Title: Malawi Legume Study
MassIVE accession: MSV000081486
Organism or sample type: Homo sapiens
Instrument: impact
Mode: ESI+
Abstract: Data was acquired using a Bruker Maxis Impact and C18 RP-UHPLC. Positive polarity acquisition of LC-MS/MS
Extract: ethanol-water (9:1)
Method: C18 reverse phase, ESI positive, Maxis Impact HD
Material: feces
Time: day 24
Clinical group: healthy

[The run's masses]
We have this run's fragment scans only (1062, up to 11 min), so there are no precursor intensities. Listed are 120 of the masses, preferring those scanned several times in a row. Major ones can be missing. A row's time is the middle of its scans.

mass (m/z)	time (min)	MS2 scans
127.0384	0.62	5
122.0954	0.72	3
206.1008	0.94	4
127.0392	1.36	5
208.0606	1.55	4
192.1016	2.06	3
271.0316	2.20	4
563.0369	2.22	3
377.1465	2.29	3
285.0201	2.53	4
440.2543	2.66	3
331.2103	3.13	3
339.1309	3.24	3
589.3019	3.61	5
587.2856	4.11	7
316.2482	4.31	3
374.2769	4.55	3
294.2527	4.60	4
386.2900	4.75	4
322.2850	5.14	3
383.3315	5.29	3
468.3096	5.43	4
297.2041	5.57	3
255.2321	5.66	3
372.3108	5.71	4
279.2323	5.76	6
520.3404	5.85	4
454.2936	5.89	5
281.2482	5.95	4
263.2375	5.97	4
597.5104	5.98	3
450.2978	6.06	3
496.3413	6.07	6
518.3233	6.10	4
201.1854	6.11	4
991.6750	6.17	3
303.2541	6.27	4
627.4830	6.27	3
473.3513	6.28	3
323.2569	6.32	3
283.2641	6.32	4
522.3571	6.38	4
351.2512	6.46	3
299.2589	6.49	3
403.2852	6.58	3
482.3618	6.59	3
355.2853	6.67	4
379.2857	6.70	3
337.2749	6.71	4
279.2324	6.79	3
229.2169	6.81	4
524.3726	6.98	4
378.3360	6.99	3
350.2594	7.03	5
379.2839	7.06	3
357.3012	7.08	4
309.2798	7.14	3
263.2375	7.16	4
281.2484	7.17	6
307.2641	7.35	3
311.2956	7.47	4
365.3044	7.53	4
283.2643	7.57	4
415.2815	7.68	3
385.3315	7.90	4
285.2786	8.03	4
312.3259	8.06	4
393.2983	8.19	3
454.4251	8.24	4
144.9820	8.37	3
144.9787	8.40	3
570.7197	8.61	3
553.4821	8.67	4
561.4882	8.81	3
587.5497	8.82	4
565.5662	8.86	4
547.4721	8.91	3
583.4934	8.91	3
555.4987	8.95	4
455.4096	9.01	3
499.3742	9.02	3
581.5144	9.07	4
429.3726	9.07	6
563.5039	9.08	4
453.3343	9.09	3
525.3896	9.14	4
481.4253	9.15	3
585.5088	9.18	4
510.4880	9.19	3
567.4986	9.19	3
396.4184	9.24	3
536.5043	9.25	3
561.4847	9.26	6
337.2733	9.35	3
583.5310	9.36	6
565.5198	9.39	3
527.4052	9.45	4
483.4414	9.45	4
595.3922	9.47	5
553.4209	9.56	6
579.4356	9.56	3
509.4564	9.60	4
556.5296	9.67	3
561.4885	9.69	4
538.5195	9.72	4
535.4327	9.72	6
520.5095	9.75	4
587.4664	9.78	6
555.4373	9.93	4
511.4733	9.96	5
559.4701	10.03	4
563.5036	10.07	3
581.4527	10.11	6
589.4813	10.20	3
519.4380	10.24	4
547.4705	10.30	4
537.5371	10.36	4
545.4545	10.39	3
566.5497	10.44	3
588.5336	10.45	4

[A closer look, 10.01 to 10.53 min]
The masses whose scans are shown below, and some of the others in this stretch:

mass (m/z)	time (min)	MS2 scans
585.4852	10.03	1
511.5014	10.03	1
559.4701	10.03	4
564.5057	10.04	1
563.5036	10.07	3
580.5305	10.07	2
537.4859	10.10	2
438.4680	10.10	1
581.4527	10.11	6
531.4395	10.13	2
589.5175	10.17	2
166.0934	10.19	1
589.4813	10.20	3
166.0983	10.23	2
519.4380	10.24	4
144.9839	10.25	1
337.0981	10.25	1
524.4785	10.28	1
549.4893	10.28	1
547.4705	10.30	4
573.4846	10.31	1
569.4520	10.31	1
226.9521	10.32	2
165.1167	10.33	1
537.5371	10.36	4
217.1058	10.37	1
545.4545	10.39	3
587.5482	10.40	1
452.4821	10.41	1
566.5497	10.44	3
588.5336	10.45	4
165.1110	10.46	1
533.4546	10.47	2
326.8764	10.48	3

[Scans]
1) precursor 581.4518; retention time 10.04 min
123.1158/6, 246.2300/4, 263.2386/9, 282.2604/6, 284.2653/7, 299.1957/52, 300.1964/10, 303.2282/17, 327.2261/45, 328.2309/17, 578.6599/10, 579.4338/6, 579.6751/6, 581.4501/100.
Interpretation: Tentative composition C36H62NaO4+. This scan alone may not settle the call.

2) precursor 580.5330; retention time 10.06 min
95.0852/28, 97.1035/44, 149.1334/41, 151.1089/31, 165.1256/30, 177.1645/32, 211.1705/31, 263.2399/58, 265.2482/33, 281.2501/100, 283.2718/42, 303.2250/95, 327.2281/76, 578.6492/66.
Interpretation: Tentative composition C36H70NO4+. This scan alone may not settle the call. Some main peaks are unassigned, so the spectrum may be mixed.

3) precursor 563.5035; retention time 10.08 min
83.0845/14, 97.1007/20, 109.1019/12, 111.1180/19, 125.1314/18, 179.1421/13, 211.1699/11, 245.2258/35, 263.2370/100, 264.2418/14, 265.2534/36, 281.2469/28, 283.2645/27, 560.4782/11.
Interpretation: The ion is C36H67O4+. Confidence 0.99. Likely class: Fatty Acyls.
Fragment ions:
- m/z 83.0845 C6H11+
- m/z 97.1007 C7H13+
- m/z 109.1019 C8H13+
- m/z 179.1421 C12H19O+
- m/z 211.1699 C13H23O2+
- m/z 245.2258 C18H29+
- m/z 263.2370 C18H31O+
- m/z 265.2534 C18H33O+
- m/z 281.2469 C18H33O2+
- m/z 283.2645 C18H35O2+

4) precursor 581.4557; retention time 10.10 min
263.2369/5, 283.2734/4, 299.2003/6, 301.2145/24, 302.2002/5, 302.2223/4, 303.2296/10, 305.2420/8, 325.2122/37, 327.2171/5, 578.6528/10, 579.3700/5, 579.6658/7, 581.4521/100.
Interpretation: Tentative composition C36H62NaO4+. Confidence 0.53.
Fragment ions:
- m/z 263.2369 C18H31O+
- m/z 299.2003 C20H27O2+
- m/z 303.2296 C18H32NaO2+
- m/z 325.2122 C20H30NaO2+
- m/z 581.4521 precursor

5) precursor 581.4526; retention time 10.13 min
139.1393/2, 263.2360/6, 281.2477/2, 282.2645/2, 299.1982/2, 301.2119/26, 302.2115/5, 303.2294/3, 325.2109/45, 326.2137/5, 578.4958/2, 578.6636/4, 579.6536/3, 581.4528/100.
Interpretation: Tentative composition C36H62NaO4+. This scan alone may not settle the call.

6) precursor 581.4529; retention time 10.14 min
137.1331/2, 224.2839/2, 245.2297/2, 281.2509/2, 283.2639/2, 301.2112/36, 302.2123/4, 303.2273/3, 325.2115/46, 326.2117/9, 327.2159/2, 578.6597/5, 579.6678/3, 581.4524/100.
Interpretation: Tentative composition C36H62NaO4+. This ion alone may not settle the call.

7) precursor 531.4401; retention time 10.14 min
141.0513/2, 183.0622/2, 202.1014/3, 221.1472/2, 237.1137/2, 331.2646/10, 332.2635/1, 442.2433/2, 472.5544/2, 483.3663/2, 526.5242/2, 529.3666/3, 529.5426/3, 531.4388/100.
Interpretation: Tentative composition C32H60NaO4+. This ion alone may not settle the call.

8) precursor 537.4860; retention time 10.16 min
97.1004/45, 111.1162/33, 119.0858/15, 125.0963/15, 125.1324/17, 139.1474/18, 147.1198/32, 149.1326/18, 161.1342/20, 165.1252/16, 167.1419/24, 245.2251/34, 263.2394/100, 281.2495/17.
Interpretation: Tentative composition C34H65O4+. This scan alone may not settle the call.

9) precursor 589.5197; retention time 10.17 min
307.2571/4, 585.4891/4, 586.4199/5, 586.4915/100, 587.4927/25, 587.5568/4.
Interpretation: Tentative composition C38H69O4+. This scan alone may not settle the call.

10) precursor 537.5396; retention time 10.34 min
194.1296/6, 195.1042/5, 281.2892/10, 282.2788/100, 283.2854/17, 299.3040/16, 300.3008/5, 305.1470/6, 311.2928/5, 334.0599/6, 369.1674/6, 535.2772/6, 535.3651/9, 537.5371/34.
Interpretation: Tentative composition C34H69N2O2+. This scan alone may not settle the call. Confidence 0.88.
Ranked candidates for C34H68N2O2 [M+H]+:
- 21% N-[2-(hexadecanoylamino)ethyl]hexadecanamide, CCCCCCCCCCCCCCCC(=O)NCCNC(=O)CCCCCCCCCCCCCCC
- 7% 2-hexyl-N-[2-(2-hexyldecanoylamino)ethyl]decanamide, CCCCCCCCC(CCCCCC)C(=O)NCCNC(=O)C(CCCCCC)CCCCCCCC
- 3% 2-[2-(hexadecanoylamino)ethyl]hexadecanamide, CCCCCCCCCCCCCCCC(=O)NCCC(CCCCCCCCCCCCCC)C(N)=O
- 69% other
Fragment ions:
- m/z 282.2788 C18H36NO+
- m/z 299.3040 C18H39N2O+
- m/z 311.2928 C20H39O2+
- m/z 537.5371 precursor

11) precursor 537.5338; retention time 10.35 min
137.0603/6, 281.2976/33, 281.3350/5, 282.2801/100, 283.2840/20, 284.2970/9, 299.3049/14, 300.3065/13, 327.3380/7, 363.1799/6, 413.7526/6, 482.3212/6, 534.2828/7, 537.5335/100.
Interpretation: Tentatively N-[2-(hexadecanoylamino)ethyl]hexadecanamide, CCCCCCCCCCCCCCCC(=O)NCCNC(=O)CCCCCCCCCCCCCCC or a related isomer (C34H68N2O2, [M+H]+). This scan alone may not settle the call. Confidence 0.67.
Fragment ions:
- m/z 137.0603 C8H9O2+
- m/z 282.2801 C18H36NO+
- m/z 299.3049 C18H39N2O+
- m/z 327.3380 C20H43N2O+
- m/z 537.5335 precursor

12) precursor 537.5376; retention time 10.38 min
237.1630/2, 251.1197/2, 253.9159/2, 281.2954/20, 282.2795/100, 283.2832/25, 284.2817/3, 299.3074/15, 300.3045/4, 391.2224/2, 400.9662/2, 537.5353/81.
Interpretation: Tentatively N-[2-(hexadecanoylamino)ethyl]hexadecanamide, CCCCCCCCCCCCCCCC(=O)NCCNC(=O)CCCCCCCCCCCCCCC or a related isomer (C34H68N2O2, [M+H]+). This scan alone may not settle the call. Confidence 0.59.
Fragment ions:
- m/z 281.2954 C18H37N2+
- m/z 282.2795 C18H36NO+
- m/z 299.3074 C18H39N2O+
- m/z 537.5353 precursor

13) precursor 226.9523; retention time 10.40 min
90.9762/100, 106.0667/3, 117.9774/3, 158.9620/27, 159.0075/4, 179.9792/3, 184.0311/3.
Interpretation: Likely salt cluster ion. Confidence 0.80.

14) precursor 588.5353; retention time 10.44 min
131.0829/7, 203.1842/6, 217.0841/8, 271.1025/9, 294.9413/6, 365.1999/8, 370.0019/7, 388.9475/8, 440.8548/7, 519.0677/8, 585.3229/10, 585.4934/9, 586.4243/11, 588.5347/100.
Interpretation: Tentative composition C38H70NO3+. This scan alone may not settle the call.

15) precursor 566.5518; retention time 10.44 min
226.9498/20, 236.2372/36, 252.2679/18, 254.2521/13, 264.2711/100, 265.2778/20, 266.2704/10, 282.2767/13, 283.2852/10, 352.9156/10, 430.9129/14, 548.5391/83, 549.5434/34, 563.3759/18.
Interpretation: The ion is C36H72NO3+.

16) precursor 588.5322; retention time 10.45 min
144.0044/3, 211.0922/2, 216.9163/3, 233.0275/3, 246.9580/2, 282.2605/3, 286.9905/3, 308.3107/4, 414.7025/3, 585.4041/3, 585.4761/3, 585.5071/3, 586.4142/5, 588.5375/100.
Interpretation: Tentative composition C38H70NO3+. This scan alone may not settle the call.

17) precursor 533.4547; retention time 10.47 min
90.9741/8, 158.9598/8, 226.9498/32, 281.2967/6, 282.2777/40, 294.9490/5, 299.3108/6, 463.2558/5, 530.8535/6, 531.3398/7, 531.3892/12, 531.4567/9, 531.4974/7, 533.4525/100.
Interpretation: Tentative composition C29H61N2O6+. This scan alone may not settle the call.

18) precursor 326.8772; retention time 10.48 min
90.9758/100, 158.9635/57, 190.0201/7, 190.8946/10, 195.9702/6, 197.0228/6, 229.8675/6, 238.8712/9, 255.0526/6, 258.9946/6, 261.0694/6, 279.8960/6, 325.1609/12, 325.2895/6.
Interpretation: Probably not a sample metabolite as such: salt cluster ion, C2H4O4Cl2F3Na3K+. This scan alone may not settle the call. Confidence 0.95.

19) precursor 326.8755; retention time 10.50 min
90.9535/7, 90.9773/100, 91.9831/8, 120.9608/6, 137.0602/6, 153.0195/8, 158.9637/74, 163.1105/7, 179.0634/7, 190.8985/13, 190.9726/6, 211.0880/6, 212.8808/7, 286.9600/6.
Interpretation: Likely inorganic or metal-containing ion. Confidence 0.80.

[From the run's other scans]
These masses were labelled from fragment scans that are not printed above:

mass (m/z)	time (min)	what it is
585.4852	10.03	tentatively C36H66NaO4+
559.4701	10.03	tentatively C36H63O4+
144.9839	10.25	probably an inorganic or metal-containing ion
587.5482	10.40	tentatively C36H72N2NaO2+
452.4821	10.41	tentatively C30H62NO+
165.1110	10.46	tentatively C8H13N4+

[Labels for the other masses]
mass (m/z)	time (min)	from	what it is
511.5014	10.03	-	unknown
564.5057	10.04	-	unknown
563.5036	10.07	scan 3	C36H67O4+
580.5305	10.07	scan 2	tentatively C36H70NO4+ (the spectrum may be mixed)
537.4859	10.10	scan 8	tentatively C34H65O4+
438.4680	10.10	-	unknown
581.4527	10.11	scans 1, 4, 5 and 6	tentatively C36H62NaO4+
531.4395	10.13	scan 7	tentatively C32H60NaO4+
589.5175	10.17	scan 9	tentatively C38H69O4+
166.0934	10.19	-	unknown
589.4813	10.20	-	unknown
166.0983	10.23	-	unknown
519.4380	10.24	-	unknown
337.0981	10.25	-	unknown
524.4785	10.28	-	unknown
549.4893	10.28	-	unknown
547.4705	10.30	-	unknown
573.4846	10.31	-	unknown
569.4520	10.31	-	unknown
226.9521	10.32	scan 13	probably a salt cluster ion
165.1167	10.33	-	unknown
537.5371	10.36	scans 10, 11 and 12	tentatively N-[2-(hexadecanoylamino)ethyl]hexadecanamide or an isomer, C34H68N2O2 [M+H]+, usually a lab contaminant
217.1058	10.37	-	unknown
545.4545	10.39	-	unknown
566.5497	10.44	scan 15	probably C36H72NO3+
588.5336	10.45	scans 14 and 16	tentatively C38H70NO3+
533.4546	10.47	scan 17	tentatively C29H61N2O6+
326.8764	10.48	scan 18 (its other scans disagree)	probably a salt cluster ion